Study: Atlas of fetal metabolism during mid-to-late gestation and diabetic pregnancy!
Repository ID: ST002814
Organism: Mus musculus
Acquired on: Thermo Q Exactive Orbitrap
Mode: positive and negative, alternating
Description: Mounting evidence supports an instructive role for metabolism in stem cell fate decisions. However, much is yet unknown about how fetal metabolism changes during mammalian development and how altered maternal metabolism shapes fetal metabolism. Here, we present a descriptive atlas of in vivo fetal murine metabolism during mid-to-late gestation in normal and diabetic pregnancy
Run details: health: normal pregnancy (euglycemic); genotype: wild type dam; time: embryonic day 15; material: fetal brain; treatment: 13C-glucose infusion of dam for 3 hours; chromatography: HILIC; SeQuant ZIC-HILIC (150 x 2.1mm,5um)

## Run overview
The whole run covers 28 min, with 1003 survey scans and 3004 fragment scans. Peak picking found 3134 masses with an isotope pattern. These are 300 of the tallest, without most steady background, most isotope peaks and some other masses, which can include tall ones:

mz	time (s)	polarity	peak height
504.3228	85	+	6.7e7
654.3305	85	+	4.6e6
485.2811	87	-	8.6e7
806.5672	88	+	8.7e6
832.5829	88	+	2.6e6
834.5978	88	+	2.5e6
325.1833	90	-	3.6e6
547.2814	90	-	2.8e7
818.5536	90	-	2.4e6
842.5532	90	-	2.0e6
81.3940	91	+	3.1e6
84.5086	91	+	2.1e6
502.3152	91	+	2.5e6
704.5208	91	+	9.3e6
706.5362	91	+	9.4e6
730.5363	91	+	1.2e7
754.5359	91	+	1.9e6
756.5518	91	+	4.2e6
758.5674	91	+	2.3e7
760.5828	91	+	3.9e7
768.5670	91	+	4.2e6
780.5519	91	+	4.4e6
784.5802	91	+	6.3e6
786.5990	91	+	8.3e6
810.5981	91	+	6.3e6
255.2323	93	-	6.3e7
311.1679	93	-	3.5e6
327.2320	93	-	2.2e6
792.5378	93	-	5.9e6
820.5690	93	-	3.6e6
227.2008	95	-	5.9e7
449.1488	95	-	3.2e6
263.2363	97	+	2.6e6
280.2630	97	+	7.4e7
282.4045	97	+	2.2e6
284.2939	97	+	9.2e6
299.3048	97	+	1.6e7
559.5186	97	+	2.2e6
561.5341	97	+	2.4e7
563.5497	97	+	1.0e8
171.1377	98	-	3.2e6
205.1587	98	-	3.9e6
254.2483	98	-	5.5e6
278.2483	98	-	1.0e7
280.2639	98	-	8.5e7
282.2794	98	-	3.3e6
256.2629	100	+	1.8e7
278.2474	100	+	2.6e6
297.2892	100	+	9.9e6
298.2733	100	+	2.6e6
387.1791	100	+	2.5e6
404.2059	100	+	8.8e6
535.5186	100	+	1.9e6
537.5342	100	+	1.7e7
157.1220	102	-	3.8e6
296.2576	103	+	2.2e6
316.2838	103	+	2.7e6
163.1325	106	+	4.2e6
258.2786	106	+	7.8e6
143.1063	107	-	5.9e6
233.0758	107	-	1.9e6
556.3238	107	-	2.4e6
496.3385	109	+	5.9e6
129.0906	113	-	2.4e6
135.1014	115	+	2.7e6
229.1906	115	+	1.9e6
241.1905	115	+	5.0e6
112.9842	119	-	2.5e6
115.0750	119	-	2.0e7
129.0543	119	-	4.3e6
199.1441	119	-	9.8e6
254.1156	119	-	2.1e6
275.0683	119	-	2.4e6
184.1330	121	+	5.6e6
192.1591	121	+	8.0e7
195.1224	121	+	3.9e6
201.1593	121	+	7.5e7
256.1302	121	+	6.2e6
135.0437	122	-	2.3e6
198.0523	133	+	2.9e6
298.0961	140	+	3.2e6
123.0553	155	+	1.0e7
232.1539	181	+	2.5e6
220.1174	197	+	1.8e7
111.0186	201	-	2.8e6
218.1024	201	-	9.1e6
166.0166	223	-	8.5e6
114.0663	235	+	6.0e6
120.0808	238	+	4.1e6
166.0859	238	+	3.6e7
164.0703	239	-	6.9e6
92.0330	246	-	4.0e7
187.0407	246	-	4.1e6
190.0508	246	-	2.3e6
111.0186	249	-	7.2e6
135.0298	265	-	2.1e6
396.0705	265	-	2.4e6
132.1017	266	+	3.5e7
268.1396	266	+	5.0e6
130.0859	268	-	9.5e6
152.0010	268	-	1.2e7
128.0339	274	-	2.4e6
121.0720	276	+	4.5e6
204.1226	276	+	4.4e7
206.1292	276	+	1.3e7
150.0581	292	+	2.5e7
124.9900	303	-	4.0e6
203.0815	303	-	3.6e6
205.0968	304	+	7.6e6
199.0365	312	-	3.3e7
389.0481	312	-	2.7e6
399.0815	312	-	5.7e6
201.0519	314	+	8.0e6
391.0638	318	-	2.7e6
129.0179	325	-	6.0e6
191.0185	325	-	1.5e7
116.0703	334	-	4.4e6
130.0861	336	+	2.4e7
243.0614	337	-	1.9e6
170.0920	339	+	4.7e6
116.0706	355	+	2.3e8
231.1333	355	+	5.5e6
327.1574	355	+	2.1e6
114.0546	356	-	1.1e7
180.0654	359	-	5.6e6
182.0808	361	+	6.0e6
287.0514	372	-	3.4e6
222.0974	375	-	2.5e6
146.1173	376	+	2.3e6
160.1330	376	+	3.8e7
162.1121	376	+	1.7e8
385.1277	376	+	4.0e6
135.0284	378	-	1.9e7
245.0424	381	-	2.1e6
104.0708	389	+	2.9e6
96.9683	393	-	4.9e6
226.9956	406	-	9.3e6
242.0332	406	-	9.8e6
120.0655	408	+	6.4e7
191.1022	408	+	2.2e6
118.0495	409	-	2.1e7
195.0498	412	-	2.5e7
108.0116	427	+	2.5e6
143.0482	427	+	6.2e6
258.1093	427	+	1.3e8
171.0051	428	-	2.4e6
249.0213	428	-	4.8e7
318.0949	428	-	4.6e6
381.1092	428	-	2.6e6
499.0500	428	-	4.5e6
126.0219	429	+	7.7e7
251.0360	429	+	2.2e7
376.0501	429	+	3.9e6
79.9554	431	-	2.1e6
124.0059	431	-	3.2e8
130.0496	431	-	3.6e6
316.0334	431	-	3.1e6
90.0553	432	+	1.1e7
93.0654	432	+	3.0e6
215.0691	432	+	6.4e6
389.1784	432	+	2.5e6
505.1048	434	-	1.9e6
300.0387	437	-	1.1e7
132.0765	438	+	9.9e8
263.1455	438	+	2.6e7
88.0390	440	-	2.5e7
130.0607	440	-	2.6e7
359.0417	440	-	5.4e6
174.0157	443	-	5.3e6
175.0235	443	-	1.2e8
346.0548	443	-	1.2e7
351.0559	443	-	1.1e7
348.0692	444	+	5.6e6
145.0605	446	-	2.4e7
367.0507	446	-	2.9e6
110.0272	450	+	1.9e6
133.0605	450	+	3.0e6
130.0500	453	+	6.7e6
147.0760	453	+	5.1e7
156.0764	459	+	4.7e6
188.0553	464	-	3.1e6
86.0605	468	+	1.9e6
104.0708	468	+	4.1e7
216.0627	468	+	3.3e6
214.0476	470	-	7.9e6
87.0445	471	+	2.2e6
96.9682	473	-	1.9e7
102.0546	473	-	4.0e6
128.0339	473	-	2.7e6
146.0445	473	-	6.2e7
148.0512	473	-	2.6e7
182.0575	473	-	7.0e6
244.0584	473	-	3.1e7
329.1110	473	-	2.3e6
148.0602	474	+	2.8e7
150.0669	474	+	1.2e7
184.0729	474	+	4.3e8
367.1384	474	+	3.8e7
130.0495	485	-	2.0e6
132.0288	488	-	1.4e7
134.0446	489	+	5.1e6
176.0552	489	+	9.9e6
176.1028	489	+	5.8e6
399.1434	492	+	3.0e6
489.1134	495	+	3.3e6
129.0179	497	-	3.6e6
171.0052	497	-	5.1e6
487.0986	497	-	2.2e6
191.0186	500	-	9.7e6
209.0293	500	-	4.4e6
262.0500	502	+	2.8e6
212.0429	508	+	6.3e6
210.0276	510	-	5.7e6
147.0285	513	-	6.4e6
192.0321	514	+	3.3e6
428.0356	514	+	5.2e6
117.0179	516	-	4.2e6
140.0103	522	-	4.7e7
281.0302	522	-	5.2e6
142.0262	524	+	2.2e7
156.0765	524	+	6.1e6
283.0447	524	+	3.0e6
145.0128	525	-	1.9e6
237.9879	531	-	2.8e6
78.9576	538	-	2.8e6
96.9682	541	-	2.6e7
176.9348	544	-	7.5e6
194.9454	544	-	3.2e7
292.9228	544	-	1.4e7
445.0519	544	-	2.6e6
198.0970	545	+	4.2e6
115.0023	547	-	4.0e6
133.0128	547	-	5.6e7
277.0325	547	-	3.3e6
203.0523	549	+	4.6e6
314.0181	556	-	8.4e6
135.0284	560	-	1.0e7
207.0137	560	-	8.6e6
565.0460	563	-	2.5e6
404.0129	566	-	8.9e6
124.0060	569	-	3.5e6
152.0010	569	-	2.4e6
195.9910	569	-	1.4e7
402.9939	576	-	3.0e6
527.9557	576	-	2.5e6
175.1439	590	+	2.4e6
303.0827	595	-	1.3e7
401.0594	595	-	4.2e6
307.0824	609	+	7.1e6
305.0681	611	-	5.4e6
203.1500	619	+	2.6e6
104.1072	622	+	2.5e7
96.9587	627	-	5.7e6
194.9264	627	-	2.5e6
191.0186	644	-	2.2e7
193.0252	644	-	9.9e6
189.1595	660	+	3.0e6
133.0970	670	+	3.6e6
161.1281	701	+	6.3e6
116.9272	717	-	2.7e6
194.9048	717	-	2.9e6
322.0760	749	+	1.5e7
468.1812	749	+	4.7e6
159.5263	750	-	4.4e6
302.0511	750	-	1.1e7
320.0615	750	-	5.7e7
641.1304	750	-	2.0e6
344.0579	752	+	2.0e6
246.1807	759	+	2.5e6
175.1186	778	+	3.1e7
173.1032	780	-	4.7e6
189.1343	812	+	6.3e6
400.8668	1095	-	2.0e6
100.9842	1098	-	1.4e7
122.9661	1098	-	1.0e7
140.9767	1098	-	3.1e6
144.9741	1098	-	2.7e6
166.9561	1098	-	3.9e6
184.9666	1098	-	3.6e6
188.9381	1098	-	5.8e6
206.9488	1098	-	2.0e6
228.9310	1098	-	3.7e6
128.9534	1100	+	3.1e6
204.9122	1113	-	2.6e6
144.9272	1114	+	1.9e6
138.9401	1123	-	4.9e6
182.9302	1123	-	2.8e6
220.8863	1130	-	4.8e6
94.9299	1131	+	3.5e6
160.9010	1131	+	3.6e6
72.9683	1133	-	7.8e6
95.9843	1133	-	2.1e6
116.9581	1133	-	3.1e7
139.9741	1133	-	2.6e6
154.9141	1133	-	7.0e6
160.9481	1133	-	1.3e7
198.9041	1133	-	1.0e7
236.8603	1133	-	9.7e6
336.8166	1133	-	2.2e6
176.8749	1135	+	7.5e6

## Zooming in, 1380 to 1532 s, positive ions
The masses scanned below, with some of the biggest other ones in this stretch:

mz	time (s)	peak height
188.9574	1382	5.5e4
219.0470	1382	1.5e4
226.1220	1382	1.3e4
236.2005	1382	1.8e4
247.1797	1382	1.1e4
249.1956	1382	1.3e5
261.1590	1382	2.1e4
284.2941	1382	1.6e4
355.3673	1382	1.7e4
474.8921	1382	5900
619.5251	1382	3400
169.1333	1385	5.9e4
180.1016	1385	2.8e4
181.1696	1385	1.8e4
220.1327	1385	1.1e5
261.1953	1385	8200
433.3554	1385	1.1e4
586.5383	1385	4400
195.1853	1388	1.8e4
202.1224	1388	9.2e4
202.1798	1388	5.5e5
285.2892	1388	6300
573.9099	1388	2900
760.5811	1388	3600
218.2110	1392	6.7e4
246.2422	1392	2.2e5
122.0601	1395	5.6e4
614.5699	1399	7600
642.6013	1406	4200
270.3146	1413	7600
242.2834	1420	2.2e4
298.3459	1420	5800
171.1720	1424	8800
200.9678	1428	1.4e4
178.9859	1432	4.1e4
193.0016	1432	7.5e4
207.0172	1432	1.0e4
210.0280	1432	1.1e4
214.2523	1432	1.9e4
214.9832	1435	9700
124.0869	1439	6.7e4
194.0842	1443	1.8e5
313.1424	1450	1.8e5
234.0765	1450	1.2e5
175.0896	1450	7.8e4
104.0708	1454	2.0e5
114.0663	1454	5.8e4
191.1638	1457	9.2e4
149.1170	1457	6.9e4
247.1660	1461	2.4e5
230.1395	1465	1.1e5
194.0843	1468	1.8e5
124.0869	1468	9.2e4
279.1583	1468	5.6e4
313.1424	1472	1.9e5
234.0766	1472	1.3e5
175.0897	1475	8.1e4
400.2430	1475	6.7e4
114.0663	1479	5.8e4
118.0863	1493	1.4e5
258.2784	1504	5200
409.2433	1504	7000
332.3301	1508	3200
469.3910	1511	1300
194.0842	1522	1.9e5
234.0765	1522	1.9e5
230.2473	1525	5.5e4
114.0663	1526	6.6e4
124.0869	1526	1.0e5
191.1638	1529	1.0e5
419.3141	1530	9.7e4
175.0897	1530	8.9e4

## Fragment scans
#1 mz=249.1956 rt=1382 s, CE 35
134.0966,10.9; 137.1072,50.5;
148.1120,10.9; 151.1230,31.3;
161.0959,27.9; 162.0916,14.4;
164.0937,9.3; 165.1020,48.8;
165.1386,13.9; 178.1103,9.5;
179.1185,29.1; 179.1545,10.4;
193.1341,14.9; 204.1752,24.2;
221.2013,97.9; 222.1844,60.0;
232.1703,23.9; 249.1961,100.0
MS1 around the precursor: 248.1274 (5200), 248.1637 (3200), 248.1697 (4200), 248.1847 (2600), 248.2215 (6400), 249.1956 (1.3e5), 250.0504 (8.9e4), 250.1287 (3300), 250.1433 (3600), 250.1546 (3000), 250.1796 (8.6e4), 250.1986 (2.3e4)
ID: The ion is C15H25N2O+.
Peak formulas, by exact mass:
  134.0966 = C9H12N+
  137.1072 = C8H13N2+
  148.1120 = C10H14N+
  151.1230 = C9H15N2+
  161.0959 = C11H13O+
  162.0916 = C10H12NO+
  165.1020 = C9H13N2O+
  165.1386 = C10H17N2+
  179.1185 = C10H15N2O+
  179.1545 = C11H19N2+
  193.1341 = C11H17N2O+
  204.1752 = C14H22N+
  221.2013 = C14H25N2+
  222.1844 = C14H24NO+
  232.1703 = C15H22NO+
  249.1961 = C15H25N2O+ precursor

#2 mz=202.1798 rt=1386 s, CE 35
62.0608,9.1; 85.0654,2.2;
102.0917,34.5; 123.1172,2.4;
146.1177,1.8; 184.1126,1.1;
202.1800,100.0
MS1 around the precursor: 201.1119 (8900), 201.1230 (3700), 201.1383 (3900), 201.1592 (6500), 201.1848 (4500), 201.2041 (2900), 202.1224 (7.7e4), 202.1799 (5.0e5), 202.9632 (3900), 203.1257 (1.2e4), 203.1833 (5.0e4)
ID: [M+H]+ of 4-Hydroxy-1-(2-hydroxyethyl)-2,2,6,6-tetramethylpiperidine (C11H23NO2); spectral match. CC1(C)CC(O)CC(C)(C)N1CCO.
Peak formulas, by exact mass:
  62.0608 = C2H8NO+
  85.0654 = C5H9O+
  102.0917 = C5H12NO+
  123.1172 = C9H15+
  146.1177 = C7H16NO2+
  202.1800 = C11H24NO2+ precursor

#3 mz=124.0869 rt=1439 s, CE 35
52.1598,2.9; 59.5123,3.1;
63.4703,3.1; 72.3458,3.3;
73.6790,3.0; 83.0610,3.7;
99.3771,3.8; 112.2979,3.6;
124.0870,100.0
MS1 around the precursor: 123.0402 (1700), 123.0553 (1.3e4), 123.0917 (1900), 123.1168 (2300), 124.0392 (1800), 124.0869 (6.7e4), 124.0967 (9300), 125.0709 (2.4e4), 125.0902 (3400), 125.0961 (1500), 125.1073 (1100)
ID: The ion is C6H10N3+. This scan alone may not settle the call.

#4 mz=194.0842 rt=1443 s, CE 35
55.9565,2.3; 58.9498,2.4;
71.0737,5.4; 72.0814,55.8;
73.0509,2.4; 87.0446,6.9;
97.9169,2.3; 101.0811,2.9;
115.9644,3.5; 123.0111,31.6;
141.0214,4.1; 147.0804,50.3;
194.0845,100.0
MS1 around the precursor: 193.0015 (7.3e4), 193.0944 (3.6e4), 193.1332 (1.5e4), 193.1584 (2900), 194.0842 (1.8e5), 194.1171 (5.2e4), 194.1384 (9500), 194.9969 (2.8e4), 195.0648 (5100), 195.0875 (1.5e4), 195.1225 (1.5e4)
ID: Likely formula C7H17NO4S ([M+H-H2O]+, ion C7H16NO3S+). This scan alone may not settle the call.
Chance of each structure for C7H17NO4S [M+H-H2O]+:
  0.32 3-[2-hydroxypropyl(methyl)amino]propane-1-sulfonic acid, CC(O)CN(C)CCCS(=O)(=O)O
  0.68 none of these
Peak formulas, by exact mass:
  72.0814 = C4H10N+
  87.0446 = C4H7O2+
  123.0111 = C3H7O3S+
  194.0845 = C7H16NO3S+ precursor

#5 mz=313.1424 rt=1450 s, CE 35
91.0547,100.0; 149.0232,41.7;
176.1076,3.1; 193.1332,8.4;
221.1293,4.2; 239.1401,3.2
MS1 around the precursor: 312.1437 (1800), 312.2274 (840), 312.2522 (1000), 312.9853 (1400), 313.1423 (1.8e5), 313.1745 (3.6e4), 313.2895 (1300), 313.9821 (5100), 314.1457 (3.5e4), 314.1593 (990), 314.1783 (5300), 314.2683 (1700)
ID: [M+H]+ of C19H20O4; probably Benzyl butyl phthalate, CCCCOC(=O)c1ccccc1C(=O)OCc1ccccc1 or a near isomer. Likely class: Benzene and substituted derivatives.
Peak formulas, by exact mass:
  91.0547 = C7H7+
  149.0232 = C8H5O3+

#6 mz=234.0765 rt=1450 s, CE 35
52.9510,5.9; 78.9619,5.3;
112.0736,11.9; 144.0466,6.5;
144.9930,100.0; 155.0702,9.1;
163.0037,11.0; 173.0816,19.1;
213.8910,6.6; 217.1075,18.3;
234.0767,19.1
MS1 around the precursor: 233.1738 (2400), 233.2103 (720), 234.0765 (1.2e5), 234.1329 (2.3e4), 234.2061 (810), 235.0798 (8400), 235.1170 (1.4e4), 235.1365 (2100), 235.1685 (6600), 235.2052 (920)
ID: [M+Na]+ of C7H17NO4S; best candidate, uncertain: C[N+](C)(CCO)CCCS(=O)(=O)[O-]. Likely class: Organic sulfonic acids and derivatives.
Chance of each structure for C7H17NO4S [M+Na]+:
  0.58 C[N+](C)(CCO)CCCS(=O)(=O)[O-]
  0.42 none of these
Peak formulas, by exact mass:
  112.0736 = C4H11NNaO+
  144.9930 = C3H6NaO3S+
  163.0037 = C3H8NaO4S+
  234.0767 = C7H17NNaO4S+ precursor

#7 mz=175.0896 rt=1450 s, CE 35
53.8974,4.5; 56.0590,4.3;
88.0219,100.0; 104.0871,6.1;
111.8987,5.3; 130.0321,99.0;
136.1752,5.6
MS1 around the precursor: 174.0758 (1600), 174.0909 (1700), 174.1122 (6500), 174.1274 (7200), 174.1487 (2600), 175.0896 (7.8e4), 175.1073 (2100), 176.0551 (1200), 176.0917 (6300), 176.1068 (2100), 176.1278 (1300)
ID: Likely formula C7H14N2OS ([M+H]+, ion C7H15N2OS+).
Chance of each structure for C7H14N2OS [M+H]+:
  0.11 N,N-dimethylmorpholine-4-carbothioamide, CN(C)C(=S)N1CCOCC1
  0.89 none of these
Peak formulas, by exact mass:
  88.0219 = C3H6NS+
  130.0321 = C5H8NOS+

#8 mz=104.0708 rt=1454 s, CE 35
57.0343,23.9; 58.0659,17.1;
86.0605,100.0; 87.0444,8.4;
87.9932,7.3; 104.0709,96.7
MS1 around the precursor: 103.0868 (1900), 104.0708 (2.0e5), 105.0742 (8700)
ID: [M+H]+ of C4H9NO2; best candidate, uncertain: 3-aminoisobutanoic acid, CC(CN)C(=O)O.
Chance of each structure for C4H9NO2 [M+H]+:
  0.62 3-aminoisobutanoic acid, CC(CN)C(=O)O
  0.38 none of these
Peak formulas, by exact mass:
  57.0343 = C3H5O+
  58.0659 = C3H8N+
  86.0605 = C4H8NO+
  87.0444 = C4H7O2+
  104.0709 = C4H10NO2+ precursor

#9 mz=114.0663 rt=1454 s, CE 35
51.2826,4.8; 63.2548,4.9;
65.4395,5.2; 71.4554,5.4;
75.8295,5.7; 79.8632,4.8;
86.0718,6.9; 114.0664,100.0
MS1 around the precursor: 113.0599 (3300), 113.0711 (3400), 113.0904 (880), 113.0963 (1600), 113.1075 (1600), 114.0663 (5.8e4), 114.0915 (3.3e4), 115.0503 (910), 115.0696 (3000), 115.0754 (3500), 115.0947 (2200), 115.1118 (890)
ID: The ion is C4H8N3O+. This scan alone may not settle the call.

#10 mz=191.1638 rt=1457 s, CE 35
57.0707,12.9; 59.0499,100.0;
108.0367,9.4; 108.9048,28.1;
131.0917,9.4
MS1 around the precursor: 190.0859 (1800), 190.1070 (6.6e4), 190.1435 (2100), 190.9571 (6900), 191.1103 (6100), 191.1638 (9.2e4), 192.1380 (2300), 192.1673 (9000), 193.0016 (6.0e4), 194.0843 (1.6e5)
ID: Likely formula C10H22O3 ([M+H]+, ion C10H23O3+).
Chance of each structure for C10H22O3 [M+H]+:
  0.12 3-(3-butoxypropoxy)propan-1-ol, CCCCOCCCOCCCO (in silico)
  0.03 3-[3-(2-methylpropoxy)propoxy]propan-1-ol, CC(C)COCCCOCCCO
  0.85 none of these
Peak formulas, by exact mass:
  57.0707 = C4H9+
  59.0499 = C3H7O+

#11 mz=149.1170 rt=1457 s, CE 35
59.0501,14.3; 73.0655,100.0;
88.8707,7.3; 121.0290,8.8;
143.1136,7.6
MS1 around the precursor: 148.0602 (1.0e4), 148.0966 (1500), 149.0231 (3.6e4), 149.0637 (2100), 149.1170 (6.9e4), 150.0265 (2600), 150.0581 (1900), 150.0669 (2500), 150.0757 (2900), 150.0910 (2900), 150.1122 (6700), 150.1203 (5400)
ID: The ion is C7H17O3+. This scan alone may not settle the call.
Chance of each structure for C7H16O3 [M+H]+:
  0.06 1-(1-methoxypropan-2-yloxy)propan-2-ol, COCC(C)OCC(C)O
  0.05 2-(ethoxymethoxy)-1-methoxypropane, CCOCOC(C)COC
  0.89 none of these
Peak formulas, by exact mass:
  59.0501 = C3H7O+
  73.0655 = C4H9O+

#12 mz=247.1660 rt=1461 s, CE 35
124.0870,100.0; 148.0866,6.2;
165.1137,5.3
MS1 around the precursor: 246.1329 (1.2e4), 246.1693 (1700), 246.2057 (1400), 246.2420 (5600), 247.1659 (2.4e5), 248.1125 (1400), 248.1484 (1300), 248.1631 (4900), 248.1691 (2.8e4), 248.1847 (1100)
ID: Best ion formula, uncertain: C12H19N6+.
Peak formulas, by exact mass:
  124.0870 = C6H10N3+
  148.0866 = C8H10N3+
  165.1137 = C8H13N4+

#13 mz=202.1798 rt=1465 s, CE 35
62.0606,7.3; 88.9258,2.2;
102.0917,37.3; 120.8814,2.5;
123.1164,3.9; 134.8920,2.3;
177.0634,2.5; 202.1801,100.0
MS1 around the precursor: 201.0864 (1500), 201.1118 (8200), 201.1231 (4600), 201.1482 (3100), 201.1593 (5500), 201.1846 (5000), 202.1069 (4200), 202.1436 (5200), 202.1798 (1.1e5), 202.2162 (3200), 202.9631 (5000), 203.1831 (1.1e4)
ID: [M+H]+ of C11H23NO2, probably 4-Hydroxy-1-(2-hydroxyethyl)-2,2,6,6-tetramethylpiperidine, CC1(C)CC(O)CC(C)(C)N1CCO. Likely class: Piperidines.
Chance of each structure for C11H23NO2 [M+H]+:
  0.77 4-Hydroxy-1-(2-hydroxyethyl)-2,2,6,6-tetramethylpiperidine, CC1(C)CC(O)CC(C)(C)N1CCO
  0.04 1-(2-hydroxyethyl)-2,2,5,6-tetramethylpiperidin-4-ol, CC1C(O)CC(C)(C)N(CCO)C1C
  0.04 1-(2-hydroxyethyl)-2,2,5,5-tetramethylpiperidin-4-ol, CC1(C)CN(CCO)C(C)(C)CC1O
  0.15 none of these
Peak formulas, by exact mass:
  62.0606 = C2H8NO+
  102.0917 = C5H12NO+
  123.1164 = C9H15+
  202.1801 = C11H24NO2+ precursor

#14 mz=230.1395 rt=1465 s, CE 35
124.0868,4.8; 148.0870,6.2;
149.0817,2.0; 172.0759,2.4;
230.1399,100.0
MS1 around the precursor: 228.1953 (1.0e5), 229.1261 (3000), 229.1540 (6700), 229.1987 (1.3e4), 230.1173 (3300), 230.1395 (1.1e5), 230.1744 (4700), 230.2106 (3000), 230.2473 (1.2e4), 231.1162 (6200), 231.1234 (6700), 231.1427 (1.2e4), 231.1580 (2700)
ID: The ion is C12H16N5+. Likely class: Diazines. This scan alone may not settle the call.
Peak formulas, by exact mass:
  124.0868 = C6H10N3+
  148.0870 = C8H10N3+
  149.0817 = C7H9N4+
  230.1399 = C12H16N5+ precursor

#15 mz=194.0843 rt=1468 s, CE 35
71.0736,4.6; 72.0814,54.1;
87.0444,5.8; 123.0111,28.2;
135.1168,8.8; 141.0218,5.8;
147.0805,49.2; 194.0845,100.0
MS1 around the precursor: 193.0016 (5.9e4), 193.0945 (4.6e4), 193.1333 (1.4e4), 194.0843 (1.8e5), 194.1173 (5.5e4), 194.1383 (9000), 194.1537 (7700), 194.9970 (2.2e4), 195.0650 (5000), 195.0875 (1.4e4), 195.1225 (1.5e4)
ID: Likely formula C7H17NO4S ([M+H-H2O]+, ion C7H16NO3S+). This scan alone may not settle the call.
Chance of each structure for C7H17NO4S [M+H-H2O]+:
  0.32 3-[2-hydroxypropyl(methyl)amino]propane-1-sulfonic acid, CC(O)CN(C)CCCS(=O)(=O)O
  0.68 none of these
Peak formulas, by exact mass:
  72.0814 = C4H10N+
  87.0444 = C4H7O2+
  123.0111 = C3H7O3S+
  194.0845 = C7H16NO3S+ precursor

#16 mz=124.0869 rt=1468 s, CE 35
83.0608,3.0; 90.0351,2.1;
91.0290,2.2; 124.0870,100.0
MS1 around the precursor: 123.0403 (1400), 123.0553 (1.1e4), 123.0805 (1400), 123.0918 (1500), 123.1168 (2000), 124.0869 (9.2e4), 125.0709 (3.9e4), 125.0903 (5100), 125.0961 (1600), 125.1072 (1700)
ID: The ion is C6H10N3+. This scan alone may not settle the call.

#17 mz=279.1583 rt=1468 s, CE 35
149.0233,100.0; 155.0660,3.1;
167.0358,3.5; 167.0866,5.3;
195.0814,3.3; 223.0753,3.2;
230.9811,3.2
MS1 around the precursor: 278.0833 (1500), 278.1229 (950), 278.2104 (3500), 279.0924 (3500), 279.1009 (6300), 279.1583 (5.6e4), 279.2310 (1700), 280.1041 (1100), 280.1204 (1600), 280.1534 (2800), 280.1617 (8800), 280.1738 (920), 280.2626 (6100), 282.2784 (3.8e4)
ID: Likely formula C16H22O4 ([M+H]+, ion C16H23O4+). This scan alone may not settle the call.
Chance of each structure for C16H22O4 [M+H]+:
  0.27 Dibutyl phthalate, CCCCOC(=O)c1ccccc1C(=O)OCCCC
  0.08 Diisobutyl phthalate, CC(C)COC(=O)c1ccccc1C(=O)OCC(C)C
  0.04 MEHP, CCCCC(CC)COC(=O)c1ccccc1C(=O)O
  0.61 none of these
Peak formulas, by exact mass:
  149.0233 = C8H5O3+

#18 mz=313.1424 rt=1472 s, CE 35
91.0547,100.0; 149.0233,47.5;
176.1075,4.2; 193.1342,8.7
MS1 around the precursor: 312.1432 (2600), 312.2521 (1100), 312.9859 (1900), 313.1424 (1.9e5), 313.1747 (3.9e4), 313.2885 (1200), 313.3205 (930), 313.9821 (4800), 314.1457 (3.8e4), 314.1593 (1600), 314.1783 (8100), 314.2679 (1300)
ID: [M+H]+ of C19H20O4; probably Benzyl butyl phthalate, CCCCOC(=O)c1ccccc1C(=O)OCc1ccccc1 or a near isomer. Likely class: Benzene and substituted derivatives.
Peak formulas, by exact mass:
  91.0547 = C7H7+
  149.0233 = C8H5O3+

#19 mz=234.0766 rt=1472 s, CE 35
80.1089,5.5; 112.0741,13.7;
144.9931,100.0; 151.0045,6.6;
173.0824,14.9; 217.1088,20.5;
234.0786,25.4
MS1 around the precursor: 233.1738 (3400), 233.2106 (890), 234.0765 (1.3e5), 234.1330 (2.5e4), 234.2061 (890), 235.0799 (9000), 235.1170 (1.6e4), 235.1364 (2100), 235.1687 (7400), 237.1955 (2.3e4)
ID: [M+Na]+ of C7H17NO4S; best candidate, uncertain: C[N+](C)(CCO)CCCS(=O)(=O)[O-].
Chance of each structure for C7H17NO4S [M+Na]+:
  0.58 C[N+](C)(CCO)CCCS(=O)(=O)[O-]
  0.42 none of these
Peak formulas, by exact mass:
  112.0741 = C4H11NNaO+
  144.9931 = C3H6NaO3S+
  234.0786 = C7H17NNaO4S+ precursor

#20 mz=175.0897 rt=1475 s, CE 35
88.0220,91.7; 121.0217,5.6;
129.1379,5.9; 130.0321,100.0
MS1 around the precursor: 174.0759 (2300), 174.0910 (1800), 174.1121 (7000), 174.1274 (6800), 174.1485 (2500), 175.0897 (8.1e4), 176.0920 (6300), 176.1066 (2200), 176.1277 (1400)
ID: Best ion formula, uncertain: C7H15N2OS+.
Peak formulas, by exact mass:
  88.0220 = C3H6NS+
  130.0321 = C5H8NOS+

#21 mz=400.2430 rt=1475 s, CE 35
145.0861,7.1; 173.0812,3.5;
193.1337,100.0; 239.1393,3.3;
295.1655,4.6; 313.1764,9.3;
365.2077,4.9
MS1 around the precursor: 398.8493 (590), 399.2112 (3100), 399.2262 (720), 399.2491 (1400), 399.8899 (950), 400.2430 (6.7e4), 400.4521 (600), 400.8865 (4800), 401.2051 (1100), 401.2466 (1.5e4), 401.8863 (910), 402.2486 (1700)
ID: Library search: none. Formula candidates: C19H34N3O6+ 0.89. The first would be C19H33N3O6 as [M+H]+. Assuming C19H34N3O6+: fragment formulas: 365.2077 C19H29N2O5+, 313.1764 C15H25N2O5+, 295.1655 C15H23N2O4+, 193.1337 C11H17N2O+, 145.0861 C7H13O3+.

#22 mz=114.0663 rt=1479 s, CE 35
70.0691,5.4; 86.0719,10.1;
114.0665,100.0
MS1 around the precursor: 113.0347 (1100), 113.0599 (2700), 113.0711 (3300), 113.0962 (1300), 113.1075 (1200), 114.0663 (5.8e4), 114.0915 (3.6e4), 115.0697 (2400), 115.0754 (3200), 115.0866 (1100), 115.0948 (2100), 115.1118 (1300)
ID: The ion is C4H8N3O+.
Peak formulas, by exact mass:
  86.0719 = C3H8N3+
  114.0665 = C4H8N3O+ precursor

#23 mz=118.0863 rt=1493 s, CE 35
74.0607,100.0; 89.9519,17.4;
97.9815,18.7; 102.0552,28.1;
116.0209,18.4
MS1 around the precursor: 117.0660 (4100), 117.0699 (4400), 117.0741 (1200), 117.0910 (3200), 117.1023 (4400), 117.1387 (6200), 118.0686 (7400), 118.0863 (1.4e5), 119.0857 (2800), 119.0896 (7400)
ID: The ion is C5H12NO2+.
Peak formulas, by exact mass:
  74.0607 = C3H8NO+
  102.0552 = C4H8NO2+

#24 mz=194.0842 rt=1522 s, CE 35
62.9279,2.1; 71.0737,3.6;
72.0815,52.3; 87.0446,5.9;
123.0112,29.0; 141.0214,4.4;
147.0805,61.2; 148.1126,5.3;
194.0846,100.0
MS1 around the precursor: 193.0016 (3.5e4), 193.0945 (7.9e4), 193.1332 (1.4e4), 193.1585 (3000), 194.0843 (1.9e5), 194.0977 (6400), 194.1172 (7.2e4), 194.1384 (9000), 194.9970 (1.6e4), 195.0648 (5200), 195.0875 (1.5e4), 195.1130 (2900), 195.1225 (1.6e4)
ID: Likely formula C7H17NO4S ([M+H-H2O]+, ion C7H16NO3S+). This scan alone may not settle the call.
Chance of each structure for C7H17NO4S [M+H-H2O]+:
  0.32 3-[2-hydroxypropyl(methyl)amino]propane-1-sulfonic acid, CC(O)CN(C)CCCS(=O)(=O)O
  0.68 none of these
Peak formulas, by exact mass:
  72.0815 = C4H10N+
  87.0446 = C4H7O2+
  123.0112 = C3H7O3S+
  194.0846 = C7H16NO3S+ precursor

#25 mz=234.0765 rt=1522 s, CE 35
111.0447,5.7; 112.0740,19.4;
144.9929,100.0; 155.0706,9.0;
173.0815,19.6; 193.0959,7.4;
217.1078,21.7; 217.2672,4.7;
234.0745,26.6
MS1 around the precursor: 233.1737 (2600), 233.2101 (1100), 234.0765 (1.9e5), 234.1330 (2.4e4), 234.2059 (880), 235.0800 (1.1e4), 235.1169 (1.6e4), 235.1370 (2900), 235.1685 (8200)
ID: [M+Na]+ of C7H17NO4S; best candidate, uncertain: C[N+](C)(CCO)CCCS(=O)(=O)[O-]. Likely class: Organic sulfonic acids and derivatives.
Chance of each structure for C7H17NO4S [M+Na]+:
  0.59 C[N+](C)(CCO)CCCS(=O)(=O)[O-]
  0.41 none of these
Peak formulas, by exact mass:
  111.0447 = C6H7O2+
  112.0740 = C4H11NNaO+
  144.9929 = C3H6NaO3S+
  234.0745 = C7H17NNaO4S+ precursor

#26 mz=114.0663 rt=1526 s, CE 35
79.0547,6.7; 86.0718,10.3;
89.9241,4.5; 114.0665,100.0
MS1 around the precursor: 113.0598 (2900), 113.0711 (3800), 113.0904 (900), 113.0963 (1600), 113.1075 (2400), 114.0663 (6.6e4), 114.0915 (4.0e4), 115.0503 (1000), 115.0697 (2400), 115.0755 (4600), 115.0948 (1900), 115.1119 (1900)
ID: Best ion formula, uncertain: C4H8N3O+.

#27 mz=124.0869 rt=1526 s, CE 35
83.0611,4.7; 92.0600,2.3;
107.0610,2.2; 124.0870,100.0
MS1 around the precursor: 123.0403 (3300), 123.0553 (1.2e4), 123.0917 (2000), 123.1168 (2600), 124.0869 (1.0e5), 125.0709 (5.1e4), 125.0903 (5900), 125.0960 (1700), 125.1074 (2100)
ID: The ion is C6H10N3+.
Peak formulas, by exact mass:
  83.0611 = C4H7N2+
  107.0610 = C6H7N2+
  124.0870 = C6H10N3+ precursor

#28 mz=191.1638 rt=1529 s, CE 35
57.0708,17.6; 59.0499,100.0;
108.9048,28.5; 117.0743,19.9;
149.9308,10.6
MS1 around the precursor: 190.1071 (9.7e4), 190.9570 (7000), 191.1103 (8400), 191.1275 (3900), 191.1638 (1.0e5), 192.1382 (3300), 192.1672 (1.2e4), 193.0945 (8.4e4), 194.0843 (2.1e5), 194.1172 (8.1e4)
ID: Likely formula C10H22O3 ([M+H]+, ion C10H23O3+). Likely class: Organooxygen compounds.
Chance of each structure for C10H22O3 [M+H]+:
  0.19 1-(1-butoxypropan-2-yloxy)propan-2-ol, CCCCOCC(C)OCC(C)O
  0.03 2-(2-butoxypropoxy)propan-1-ol, CCCCOC(C)COC(C)CO
  0.78 none of these
Peak formulas, by exact mass:
  57.0708 = C4H9+
  59.0499 = C3H7O+

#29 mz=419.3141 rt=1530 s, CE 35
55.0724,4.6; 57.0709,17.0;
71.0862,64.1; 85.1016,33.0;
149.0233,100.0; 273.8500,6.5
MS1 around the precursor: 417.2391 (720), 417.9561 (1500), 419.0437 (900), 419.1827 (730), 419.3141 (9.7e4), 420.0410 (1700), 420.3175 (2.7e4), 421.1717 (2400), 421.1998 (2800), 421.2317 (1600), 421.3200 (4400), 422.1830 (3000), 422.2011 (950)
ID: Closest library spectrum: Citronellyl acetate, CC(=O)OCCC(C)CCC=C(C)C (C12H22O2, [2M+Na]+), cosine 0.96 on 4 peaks; too weak to name it. Formula candidates: C26H43O4+ 0.87. Assuming C26H43O4+: fragments: 149.0233 C8H5O3+, 85.1016 C6H13+, 71.0862 C5H11+, 57.0709 C4H9+.

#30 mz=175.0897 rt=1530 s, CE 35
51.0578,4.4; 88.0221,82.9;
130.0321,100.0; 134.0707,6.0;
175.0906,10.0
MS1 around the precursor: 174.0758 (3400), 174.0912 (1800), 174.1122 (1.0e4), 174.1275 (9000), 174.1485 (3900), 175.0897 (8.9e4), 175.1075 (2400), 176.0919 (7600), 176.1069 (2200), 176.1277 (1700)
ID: Likely formula C7H14N2OS ([M+H]+, ion C7H15N2OS+). This scan alone may not settle the call.
Chance of each structure for C7H14N2OS [M+H]+:
  0.29 N,N-dimethylmorpholine-4-carbothioamide, CN(C)C(=S)N1CCOCC1
  0.04 1,1,3-trimethyl-3-(2-oxopropyl)thiourea, CC(=O)CN(C)C(=S)N(C)C
  0.67 none of these
Peak formulas, by exact mass:
  88.0221 = C3H6NS+
  130.0321 = C5H8NOS+
  175.0906 = C7H15N2OS+ precursor

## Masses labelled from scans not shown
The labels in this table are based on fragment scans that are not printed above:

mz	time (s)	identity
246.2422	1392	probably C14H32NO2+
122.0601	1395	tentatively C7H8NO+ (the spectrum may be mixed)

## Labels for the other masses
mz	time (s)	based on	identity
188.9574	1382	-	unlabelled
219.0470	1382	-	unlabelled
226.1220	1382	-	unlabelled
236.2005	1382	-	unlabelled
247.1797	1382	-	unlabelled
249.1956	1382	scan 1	C15H25N2O+
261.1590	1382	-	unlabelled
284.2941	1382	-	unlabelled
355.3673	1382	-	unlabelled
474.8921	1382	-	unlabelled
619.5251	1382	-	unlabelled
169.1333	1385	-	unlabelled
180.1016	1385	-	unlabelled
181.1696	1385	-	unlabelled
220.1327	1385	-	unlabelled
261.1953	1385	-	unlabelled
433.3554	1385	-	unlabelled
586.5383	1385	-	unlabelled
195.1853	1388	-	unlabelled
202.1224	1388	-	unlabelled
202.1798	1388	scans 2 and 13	putatively 4-Hydroxy-1-(2-hydroxyethyl)-2,2,6,6-tetramethylpiperidine, C11H23NO2 [M+H]+, usually a lab contaminant
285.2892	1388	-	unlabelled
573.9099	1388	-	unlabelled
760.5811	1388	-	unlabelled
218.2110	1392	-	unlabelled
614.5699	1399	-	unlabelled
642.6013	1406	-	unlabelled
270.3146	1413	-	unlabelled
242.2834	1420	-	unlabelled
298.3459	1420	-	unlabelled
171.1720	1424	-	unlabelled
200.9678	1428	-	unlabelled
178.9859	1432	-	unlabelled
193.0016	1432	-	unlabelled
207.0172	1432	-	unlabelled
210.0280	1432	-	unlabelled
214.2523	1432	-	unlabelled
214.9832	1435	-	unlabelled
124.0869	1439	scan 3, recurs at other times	probably C6H10N3+ (perhaps background, or a peak's tail)
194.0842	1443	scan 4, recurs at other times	probably C7H17NO4S [M+H-H2O]+ (perhaps background, or a peak's tail)
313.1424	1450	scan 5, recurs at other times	likely Benzyl butyl phthalate or an isomer, C19H20O4 [M+H]+, usually a lab contaminant (perhaps background, or a peak's tail)
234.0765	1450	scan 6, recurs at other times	tentatively C[N+](C)(CCO)CCCS(=O)(=O)[O-], C7H17NO4S [M+Na]+, usually a lab contaminant (perhaps background, or a peak's tail)
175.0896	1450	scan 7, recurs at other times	probably C7H14N2OS [M+H]+ (perhaps background, or a peak's tail)
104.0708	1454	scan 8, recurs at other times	tentatively 3-aminoisobutanoic acid, C4H9NO2 [M+H]+ (perhaps background, or a peak's tail)
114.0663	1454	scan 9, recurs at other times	probably C4H8N3O+ (perhaps background, or a peak's tail)
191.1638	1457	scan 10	probably C10H22O3 [M+H]+
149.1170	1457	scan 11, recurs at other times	probably C7H17O3+ (perhaps background, or a peak's tail)
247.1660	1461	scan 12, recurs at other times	tentatively C12H19N6+ (perhaps background, or a peak's tail)
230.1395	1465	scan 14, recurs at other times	probably C12H16N5+ (perhaps background, or a peak's tail)
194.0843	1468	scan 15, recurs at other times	probably C7H17NO4S [M+H-H2O]+ (perhaps background, or a peak's tail)
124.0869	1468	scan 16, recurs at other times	probably C6H10N3+ (perhaps background, or a peak's tail)
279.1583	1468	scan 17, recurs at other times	probably C16H22O4 [M+H]+ (perhaps background, or a peak's tail)
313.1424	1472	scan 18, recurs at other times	likely Benzyl butyl phthalate or an isomer, C19H20O4 [M+H]+, usually a lab contaminant (perhaps background, or a peak's tail)
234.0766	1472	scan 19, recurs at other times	tentatively C[N+](C)(CCO)CCCS(=O)(=O)[O-], C7H17NO4S [M+Na]+, usually a lab contaminant (perhaps background, or a peak's tail)
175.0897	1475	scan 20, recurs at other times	tentatively C7H15N2OS+ (perhaps background, or a peak's tail)
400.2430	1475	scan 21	unlabelled
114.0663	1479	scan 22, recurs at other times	C4H8N3O+ (perhaps background, or a peak's tail)
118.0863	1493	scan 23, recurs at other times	C5H12NO2+ (perhaps background, or a peak's tail)
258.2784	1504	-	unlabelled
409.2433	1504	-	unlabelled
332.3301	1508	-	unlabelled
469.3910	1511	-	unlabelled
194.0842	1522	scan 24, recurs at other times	probably C7H17NO4S [M+H-H2O]+ (perhaps background, or a peak's tail)
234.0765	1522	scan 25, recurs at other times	tentatively C[N+](C)(CCO)CCCS(=O)(=O)[O-], C7H17NO4S [M+Na]+, usually a lab contaminant (perhaps background, or a peak's tail)
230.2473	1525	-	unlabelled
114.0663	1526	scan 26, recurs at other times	tentatively C4H8N3O+ (perhaps background, or a peak's tail)
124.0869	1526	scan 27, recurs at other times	C6H10N3+ (perhaps background, or a peak's tail)
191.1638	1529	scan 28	probably C10H22O3 [M+H]+
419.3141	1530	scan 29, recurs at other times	unlabelled (perhaps background, or a peak's tail)
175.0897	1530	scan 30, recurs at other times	probably C7H14N2OS [M+H]+ (perhaps background, or a peak's tail)